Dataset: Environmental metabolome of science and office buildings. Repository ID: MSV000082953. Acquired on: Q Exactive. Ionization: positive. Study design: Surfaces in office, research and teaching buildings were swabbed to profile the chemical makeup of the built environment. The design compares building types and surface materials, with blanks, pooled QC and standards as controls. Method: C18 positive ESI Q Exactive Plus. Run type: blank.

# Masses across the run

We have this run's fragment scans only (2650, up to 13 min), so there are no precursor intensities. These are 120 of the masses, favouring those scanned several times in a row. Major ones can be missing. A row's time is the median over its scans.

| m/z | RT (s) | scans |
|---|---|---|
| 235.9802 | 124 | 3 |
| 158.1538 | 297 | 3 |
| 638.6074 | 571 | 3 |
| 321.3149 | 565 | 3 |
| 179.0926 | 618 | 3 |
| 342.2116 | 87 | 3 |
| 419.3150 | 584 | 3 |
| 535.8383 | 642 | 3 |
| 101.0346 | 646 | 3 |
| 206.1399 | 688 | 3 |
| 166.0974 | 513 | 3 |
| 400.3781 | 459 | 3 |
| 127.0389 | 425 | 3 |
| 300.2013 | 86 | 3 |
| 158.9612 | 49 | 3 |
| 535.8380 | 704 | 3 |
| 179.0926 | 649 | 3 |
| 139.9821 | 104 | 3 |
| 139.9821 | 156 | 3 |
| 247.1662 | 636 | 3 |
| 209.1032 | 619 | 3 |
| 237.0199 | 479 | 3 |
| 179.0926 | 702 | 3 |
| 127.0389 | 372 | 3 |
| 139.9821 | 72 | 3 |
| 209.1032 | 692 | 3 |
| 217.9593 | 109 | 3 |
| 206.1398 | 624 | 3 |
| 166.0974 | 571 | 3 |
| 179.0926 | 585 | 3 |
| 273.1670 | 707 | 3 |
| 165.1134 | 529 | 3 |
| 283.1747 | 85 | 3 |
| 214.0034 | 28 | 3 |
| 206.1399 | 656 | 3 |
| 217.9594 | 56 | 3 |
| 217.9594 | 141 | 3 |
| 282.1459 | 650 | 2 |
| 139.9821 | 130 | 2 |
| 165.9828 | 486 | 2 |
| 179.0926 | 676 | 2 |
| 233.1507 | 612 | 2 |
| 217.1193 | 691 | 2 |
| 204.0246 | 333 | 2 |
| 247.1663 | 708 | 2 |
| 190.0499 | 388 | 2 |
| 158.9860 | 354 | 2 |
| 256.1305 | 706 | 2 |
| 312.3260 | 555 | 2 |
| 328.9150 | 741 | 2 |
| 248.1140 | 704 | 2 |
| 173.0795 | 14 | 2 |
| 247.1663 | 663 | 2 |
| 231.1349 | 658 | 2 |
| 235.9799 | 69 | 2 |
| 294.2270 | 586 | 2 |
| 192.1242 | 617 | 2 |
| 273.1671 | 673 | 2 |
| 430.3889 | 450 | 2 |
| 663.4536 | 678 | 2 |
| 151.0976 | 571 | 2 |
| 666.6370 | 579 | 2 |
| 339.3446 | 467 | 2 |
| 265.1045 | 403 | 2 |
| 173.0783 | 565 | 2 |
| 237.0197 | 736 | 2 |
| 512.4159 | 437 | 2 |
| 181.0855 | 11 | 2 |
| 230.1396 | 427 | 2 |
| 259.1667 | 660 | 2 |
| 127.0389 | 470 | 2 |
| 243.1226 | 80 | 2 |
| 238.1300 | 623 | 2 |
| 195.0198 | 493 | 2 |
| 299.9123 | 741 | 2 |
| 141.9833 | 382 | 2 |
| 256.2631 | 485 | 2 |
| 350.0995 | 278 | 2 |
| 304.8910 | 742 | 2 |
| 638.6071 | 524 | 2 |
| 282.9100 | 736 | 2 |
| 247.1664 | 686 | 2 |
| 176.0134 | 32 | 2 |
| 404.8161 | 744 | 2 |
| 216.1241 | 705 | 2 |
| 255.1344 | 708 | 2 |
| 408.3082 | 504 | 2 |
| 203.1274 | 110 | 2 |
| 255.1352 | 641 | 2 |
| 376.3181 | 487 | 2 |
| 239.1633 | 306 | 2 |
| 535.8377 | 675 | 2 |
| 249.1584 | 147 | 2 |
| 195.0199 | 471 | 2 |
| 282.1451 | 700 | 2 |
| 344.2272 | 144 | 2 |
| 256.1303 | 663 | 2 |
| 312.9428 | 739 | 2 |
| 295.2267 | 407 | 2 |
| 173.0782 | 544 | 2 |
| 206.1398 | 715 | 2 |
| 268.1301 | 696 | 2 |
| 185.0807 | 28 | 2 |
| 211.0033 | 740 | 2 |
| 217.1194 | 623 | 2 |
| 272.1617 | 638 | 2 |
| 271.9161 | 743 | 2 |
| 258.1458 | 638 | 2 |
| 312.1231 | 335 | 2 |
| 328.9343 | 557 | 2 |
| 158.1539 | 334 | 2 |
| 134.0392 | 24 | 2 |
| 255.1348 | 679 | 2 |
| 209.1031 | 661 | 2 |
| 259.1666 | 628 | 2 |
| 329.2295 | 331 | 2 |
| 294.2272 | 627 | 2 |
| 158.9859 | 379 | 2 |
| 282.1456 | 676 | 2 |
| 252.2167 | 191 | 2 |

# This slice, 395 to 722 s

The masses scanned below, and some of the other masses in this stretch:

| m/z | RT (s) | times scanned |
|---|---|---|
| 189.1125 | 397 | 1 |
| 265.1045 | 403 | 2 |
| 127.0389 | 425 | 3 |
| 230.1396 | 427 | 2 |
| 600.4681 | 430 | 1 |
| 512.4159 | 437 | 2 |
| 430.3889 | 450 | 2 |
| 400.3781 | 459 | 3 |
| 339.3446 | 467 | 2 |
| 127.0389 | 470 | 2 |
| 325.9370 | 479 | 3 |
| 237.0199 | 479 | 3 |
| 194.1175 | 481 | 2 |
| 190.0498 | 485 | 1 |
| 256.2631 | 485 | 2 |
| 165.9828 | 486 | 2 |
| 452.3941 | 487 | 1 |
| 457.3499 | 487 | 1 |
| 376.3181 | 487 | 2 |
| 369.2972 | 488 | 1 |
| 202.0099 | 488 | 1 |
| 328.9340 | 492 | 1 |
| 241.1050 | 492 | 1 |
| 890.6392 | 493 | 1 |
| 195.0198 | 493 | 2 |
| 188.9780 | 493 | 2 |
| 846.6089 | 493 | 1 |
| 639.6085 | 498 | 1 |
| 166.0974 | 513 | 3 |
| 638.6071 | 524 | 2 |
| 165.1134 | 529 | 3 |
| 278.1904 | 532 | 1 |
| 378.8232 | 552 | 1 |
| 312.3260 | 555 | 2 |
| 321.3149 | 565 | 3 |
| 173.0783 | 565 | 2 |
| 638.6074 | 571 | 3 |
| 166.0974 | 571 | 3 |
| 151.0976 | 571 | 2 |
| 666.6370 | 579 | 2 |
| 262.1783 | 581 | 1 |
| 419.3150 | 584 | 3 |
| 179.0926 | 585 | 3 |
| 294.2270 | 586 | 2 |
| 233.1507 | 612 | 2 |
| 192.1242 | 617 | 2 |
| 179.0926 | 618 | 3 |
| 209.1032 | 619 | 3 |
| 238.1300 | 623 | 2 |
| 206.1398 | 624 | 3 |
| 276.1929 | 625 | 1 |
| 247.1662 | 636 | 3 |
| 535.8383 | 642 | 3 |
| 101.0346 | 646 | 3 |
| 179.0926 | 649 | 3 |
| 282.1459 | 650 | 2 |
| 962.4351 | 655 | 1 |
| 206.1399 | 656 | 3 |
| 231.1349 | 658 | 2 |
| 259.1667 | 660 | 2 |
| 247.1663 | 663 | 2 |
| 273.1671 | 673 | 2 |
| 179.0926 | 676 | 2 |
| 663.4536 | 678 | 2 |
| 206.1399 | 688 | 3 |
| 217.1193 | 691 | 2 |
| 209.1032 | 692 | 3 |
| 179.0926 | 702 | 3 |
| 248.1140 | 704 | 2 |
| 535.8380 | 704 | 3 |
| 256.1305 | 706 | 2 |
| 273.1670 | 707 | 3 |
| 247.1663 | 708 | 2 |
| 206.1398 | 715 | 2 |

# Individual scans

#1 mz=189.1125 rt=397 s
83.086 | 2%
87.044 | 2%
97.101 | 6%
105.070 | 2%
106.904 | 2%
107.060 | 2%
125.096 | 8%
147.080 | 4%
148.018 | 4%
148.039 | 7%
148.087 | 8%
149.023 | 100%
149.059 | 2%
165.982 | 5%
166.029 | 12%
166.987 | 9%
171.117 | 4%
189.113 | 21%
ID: Ion formula probably C9H17O4+. May be an in-source fragment. Much of the strong signal is not assigned to this ion.

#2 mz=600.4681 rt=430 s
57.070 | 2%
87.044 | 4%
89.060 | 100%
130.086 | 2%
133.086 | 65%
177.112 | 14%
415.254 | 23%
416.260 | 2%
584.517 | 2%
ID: Likely Polidocanol, CCCCCCCCCCCCOCCOCCOCCOCCOCCOCCOCCOCCOCCO or a close isomer (C30H62O10, [M+NH4]+). Class: Organooxygen compounds.
Fragment ions:
  415.254 C18H39O10+
  177.112 C8H17O4+
  133.086 C6H13O3+
  89.060 C4H9O2+

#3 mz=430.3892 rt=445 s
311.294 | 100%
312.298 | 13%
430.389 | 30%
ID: [M]+ of C25H52NO4; a weak lead is bis(2-hydroxyethyl)-methyl-(2-octadecanoyloxyethyl)azanium, CCCCCCCCCCCCCCCCCC(=O)OCC[N+](C)(CCO)CCO or something close to it.
Fragment ions:
  430.389 C25H52NO4+ (precursor)
  311.294 C20H39O2+

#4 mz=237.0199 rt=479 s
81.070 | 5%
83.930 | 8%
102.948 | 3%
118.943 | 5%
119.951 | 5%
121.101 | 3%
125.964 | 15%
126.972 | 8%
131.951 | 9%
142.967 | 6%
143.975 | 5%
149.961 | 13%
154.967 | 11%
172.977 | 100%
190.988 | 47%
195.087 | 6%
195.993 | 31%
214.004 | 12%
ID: Likely inorganic or metal-containing ion.

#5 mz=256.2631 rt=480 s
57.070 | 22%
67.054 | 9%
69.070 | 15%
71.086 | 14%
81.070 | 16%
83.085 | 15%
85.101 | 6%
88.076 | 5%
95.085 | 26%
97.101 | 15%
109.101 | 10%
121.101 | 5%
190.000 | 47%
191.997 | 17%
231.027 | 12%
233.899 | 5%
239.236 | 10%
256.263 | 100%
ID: The ion is C16H34NO+.
Fragment ions:
  256.263 C16H34NO+ (precursor)
  239.236 C16H31O+
  121.101 C9H13+
  109.101 C8H13+
  97.101 C7H13+
  95.085 C7H11+
  88.076 C4H10NO+
  85.101 C6H13+
  83.085 C6H11+
  81.070 C6H9+
  71.086 C5H11+
  69.070 C5H9+
  67.054 C5H7+
  57.070 C4H9+

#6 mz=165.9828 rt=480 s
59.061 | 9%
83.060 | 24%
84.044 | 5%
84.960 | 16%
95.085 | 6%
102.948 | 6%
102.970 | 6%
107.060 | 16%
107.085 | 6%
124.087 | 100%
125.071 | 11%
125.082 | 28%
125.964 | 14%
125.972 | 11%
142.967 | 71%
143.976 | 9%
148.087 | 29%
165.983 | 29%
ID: No confident match or formula.

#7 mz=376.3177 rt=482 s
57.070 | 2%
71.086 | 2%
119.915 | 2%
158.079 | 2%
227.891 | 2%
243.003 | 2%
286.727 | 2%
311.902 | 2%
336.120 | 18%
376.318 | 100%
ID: The ion is C22H43NNaO2+. Another ion of the same compound would help confirm this.

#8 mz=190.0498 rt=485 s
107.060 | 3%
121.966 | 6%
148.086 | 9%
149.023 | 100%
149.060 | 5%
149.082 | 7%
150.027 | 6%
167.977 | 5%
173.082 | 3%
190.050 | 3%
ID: Ion formula probably C10H8NO3+. Another ion of the same compound would help confirm this.
Fragment ions:
  190.050 C10H8NO3+ (precursor)
  149.023 C8H5O3+

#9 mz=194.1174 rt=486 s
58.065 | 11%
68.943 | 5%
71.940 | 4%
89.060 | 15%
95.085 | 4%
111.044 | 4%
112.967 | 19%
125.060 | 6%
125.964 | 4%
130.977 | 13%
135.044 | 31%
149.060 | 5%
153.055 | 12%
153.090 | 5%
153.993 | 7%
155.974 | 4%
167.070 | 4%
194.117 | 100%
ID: Likely formula C11H15NO2 ([M+H]+, ion C11H16NO2+).

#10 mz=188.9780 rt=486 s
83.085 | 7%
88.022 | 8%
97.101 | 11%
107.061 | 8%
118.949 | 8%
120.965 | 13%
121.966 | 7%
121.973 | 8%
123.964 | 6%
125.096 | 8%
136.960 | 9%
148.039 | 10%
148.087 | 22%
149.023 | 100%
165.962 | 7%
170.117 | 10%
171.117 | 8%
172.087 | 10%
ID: Likely inorganic or metal-containing ion. This scan alone may not settle the call.

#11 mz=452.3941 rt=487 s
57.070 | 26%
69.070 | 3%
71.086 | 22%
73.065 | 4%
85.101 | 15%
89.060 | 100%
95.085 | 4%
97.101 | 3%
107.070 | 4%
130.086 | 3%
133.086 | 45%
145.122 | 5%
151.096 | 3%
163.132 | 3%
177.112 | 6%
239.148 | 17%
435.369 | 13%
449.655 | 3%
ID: [M+NH4]+ of C24H50O6; a weak lead is CCCCCCCCCCCCCCOCCOCCOCCOCCOCCO or something close to it. Class: Organooxygen compounds.
Fragment ions:
  435.369 C24H51O6+
  239.148 C10H23O6+
  145.122 C8H17O2+
  85.101 C6H13+
  71.086 C5H11+
  57.070 C4H9+

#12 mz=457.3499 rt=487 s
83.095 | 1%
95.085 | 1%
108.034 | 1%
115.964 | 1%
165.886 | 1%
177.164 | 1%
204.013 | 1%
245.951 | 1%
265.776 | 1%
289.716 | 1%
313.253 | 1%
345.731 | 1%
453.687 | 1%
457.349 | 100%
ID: Comes out with scan 11, and together they fit one molecule, C24H50O6, as [M+NH4]+ there and [M+Na]+ here. So this ion is probably C24H50NaO6+.

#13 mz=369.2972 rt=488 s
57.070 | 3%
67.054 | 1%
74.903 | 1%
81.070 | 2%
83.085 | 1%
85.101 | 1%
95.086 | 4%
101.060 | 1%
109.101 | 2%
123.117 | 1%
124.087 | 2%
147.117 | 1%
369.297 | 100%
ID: [M+Na]+ of C20H42O4; a weak lead is 2-[2-(2-tetradecoxyethoxy)ethoxy]ethanol, CCCCCCCCCCCCCCOCCOCCOCCO or something close to it. Class: Organooxygen compounds. Another ion of the same compound would help confirm this.
Fragment ions:
  369.297 C20H42NaO4+ (precursor)
  147.117 C11H15+
  123.117 C9H15+
  109.101 C8H13+
  101.060 C5H9O2+
  95.086 C7H11+
  85.101 C6H13+
  83.085 C6H11+
  81.070 C6H9+
  67.054 C5H7+
  57.070 C4H9+

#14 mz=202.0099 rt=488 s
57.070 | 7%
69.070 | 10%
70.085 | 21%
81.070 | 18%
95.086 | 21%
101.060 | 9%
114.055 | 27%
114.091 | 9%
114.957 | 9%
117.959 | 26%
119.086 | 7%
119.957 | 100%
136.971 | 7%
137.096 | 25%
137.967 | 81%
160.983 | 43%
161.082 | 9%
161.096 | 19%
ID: No annotation.

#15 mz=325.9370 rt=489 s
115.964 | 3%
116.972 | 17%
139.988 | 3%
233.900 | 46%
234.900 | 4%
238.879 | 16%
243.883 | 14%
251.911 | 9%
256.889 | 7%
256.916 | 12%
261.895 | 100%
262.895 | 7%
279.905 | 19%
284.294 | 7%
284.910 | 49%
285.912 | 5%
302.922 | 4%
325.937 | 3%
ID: Likely inorganic or metal-containing ion.

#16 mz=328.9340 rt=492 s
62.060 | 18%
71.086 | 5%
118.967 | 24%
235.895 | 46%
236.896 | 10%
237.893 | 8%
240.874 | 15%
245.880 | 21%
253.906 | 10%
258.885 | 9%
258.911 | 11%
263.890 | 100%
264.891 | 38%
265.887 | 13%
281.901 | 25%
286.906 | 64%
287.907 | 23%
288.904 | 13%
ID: Likely inorganic or metal-containing ion.

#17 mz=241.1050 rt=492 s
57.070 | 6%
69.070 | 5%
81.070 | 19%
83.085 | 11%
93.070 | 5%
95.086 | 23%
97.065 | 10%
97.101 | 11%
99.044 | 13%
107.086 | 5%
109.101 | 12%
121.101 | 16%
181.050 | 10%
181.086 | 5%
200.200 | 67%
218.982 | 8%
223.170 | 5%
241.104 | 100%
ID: Ion formula probably C10H18NaO5+.
Fragment ions:
  241.104 C10H18NaO5+ (precursor)
  181.086 C10H13O3+
  121.101 C9H13+
  109.101 C8H13+
  107.086 C8H11+
  99.044 C5H7O2+
  97.101 C7H13+
  97.065 C6H9O+
  95.086 C7H11+
  93.070 C7H9+
  83.085 C6H11+
  81.070 C6H9+
  69.070 C5H9+
  57.070 C4H9+

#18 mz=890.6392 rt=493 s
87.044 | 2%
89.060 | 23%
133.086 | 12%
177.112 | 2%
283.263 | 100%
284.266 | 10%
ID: Likely CCCCCCCCCCCCCCCC(=O)OCCOCCOCCOCCOCCOCCOCCOCCOCCOCCOCCOCCOCCOCCO or a close isomer (C44H88O16, [M+NH4]+).
Fragment ions:
  283.263 C18H35O2+
  133.086 C6H13O3+
  89.060 C4H9O2+

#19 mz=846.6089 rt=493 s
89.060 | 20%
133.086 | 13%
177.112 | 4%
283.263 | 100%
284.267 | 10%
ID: By mass alone: 133.086 C6H13O3+, 89.060 C4H9O2+. Commonly read as 89.060 (polyethylene glycol unit), though other structures fit.

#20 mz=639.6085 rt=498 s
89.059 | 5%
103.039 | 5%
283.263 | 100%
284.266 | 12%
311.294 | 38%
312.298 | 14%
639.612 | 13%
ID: Formula candidates: C44H79O2+, score 0.49.

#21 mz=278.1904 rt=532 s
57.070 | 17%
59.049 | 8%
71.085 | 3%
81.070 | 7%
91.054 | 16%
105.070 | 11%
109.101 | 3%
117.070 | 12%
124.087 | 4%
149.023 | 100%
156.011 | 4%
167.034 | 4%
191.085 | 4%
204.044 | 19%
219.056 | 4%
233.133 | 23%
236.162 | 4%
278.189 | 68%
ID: The ion is C20H24N+.

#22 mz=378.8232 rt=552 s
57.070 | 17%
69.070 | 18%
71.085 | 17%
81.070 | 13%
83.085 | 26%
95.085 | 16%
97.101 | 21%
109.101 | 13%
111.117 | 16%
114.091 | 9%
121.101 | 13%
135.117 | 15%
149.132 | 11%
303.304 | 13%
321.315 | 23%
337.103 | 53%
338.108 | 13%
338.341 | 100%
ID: By mass alone: 149.132 C11H17+, 135.117 C10H15+, 121.101 C9H13+, 114.091 C6H12NO+, 111.117 C8H15+, 109.101 C8H13+, 97.101 C7H13+, 95.085 C7H11+, 83.085 C6H11+, 81.070 C6H9+, 71.085 C5H11+, 69.070 C5H9+, 57.070 C4H9+.

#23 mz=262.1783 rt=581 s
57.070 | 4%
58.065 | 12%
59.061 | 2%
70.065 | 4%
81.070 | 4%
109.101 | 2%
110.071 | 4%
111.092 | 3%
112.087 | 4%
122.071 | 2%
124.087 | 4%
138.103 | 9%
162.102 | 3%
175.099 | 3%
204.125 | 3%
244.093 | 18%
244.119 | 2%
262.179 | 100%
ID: By mass alone: 112.087 C5H10N3+, 111.092 C6H11N2+, 109.101 C8H13+, 81.070 C6H9+, 70.065 C4H8N+, 59.061 C2H7N2+, 58.065 C3H8N+, 57.070 C4H9+. Commonly read as 70.065 (proline immonium), though other structures fit.

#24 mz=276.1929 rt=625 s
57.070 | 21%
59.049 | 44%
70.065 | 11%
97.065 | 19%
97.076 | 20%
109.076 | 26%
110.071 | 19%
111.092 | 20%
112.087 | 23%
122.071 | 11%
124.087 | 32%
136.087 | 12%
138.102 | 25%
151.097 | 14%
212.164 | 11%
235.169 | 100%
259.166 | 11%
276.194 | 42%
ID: Neutral losses: NH3 to 259.166. By mass alone: 151.097 C7H11N4+, 112.087 C5H10N3+, 111.092 C6H11N2+, 97.076 C5H9N2+, 97.065 C6H9O+, 70.065 C4H8N+, 59.049 C3H7O+, 57.070 C4H9+.

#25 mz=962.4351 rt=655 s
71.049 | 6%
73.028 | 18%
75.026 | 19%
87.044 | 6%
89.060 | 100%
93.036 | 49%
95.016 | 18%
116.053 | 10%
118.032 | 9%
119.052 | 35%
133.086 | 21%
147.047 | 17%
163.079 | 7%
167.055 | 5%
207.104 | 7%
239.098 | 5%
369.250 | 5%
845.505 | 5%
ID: By mass alone: 133.086 C6H13O3+, 89.060 C4H9O2+, 87.044 C4H7O2+, 73.028 C3H5O2+, 71.049 C4H7O+. Commonly read as 133.086 (polyethylene glycol unit), 89.060 (polyethylene glycol unit), though other structures fit.

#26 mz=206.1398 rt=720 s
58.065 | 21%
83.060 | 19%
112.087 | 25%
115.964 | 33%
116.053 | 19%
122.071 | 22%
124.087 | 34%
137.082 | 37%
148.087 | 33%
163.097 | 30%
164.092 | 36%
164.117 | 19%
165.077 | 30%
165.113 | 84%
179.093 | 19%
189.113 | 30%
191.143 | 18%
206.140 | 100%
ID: Ion formula probably C10H16N5+.
Fragment ions:
  206.140 C10H16N5+ (precursor)
  189.113 C10H13N4+
  165.113 C8H13N4+
  164.117 C9H14N3+
  164.092 C7H10N5+
  163.097 C8H11N4+
  148.087 C8H10N3+
  137.082 C6H9N4+
  124.087 C6H10N3+
  122.071 C6H8N3+
  112.087 C5H10N3+
  83.060 C4H7N2+
  58.065 C3H8N+

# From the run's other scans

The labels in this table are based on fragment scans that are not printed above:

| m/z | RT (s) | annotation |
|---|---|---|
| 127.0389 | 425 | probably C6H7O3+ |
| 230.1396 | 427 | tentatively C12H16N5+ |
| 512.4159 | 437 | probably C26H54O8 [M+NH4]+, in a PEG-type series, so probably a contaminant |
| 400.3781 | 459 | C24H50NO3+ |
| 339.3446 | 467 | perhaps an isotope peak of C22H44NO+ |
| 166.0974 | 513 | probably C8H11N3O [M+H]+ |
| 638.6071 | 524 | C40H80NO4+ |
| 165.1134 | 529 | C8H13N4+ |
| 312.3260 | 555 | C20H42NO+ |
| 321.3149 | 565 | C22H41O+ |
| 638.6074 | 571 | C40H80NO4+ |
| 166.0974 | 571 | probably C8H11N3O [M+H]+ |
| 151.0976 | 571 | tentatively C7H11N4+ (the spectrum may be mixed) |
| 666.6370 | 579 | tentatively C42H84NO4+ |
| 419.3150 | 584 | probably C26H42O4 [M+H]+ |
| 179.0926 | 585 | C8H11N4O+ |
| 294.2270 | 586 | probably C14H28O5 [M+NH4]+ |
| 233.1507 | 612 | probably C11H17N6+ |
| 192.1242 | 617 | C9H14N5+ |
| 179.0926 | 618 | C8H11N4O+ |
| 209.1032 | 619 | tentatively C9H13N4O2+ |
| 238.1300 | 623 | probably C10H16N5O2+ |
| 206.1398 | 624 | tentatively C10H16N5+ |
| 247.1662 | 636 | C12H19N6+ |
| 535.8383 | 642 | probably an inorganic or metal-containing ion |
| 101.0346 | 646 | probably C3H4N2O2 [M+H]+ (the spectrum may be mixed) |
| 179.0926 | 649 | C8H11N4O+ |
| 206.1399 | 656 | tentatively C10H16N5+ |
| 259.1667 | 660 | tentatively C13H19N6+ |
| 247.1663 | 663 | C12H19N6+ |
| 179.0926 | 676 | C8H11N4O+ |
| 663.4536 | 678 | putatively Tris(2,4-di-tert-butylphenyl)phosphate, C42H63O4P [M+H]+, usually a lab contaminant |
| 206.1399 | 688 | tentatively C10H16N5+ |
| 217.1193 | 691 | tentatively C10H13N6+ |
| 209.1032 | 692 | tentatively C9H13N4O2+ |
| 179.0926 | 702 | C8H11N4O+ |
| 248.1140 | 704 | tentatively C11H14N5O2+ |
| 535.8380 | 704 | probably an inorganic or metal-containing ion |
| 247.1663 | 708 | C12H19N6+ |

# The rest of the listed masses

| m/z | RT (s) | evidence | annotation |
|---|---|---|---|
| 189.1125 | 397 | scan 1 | tentatively C9H17O4+ (the spectrum may be mixed) |
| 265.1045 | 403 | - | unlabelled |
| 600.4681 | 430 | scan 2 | likely Polidocanol or an isomer, C30H62O10 [M+NH4]+, usually a lab contaminant |
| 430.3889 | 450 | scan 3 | tentatively bis(2-hydroxyethyl)-methyl-(2-octadecanoyloxyethyl)azanium or an isomer, C25H52NO4 [M]+, usually a lab contaminant |
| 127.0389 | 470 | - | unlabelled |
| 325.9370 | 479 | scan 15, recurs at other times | probably an inorganic or metal-containing ion (perhaps background, or a peak's tail) |
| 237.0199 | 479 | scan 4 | probably an inorganic or metal-containing ion |
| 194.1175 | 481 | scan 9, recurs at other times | probably C11H15NO2 [M+H]+ (perhaps background, or a peak's tail) |
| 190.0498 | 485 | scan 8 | tentatively C10H8NO3+ |
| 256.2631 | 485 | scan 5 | C16H34NO+ |
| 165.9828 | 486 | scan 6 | unlabelled |
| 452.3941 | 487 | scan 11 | tentatively CCCCCCCCCCCCCCOCCOCCOCCOCCOCCO or an isomer, C24H50O6 [M+NH4]+, usually a lab contaminant |
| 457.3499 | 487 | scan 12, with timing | probably [M+Na]+ of the molecule that gives 452.3941 (tentatively CCCCCCCCCCCCCCOCCOCCOCCOCCOCCO or an isomer), usually a lab contaminant |
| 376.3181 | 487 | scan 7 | probably C22H43NNaO2+ |
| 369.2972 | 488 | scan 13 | tentatively 2-[2-(2-tetradecoxyethoxy)ethoxy]ethanol or an isomer, C20H42O4 [M+Na]+, usually a lab contaminant |
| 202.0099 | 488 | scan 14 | unlabelled |
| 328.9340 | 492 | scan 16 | probably an inorganic or metal-containing ion |
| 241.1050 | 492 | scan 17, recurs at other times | tentatively C10H18NaO5+ (perhaps background, or a peak's tail) |
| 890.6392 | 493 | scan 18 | likely CCCCCCCCCCCCCCCC(=O)OCCOCCOCCOCCOCCOCCOCCOCCOCCOCCOCCOCCOCCOCCO or an isomer, C44H88O16 [M+NH4]+, usually a lab contaminant |
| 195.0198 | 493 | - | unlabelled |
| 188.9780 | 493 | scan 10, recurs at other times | probably an inorganic or metal-containing ion (perhaps background, or a peak's tail) |
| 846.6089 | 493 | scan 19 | unlabelled |
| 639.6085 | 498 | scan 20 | unlabelled |
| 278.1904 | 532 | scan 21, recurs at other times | probably C20H24N+ (perhaps background, or a peak's tail) |
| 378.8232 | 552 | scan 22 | unlabelled |
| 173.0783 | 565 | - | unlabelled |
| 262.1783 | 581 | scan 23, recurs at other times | unlabelled (perhaps background, or a peak's tail) |
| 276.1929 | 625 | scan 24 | unlabelled |
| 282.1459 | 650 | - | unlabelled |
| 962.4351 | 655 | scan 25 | unlabelled |
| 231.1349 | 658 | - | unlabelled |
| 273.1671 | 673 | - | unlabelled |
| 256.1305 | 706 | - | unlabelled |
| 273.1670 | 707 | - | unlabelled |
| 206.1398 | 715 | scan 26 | tentatively C10H16N5+ |

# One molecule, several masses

- At 487 s, 2 masses probably come from one molecule, tentatively CCCCCCCCCCCCCCOCCOCCOCCOCCOCCO or an isomer (C24H50O6), usually a lab contaminant: 452.3941 [M+NH4]+ and 457.3499 [M+Na]+.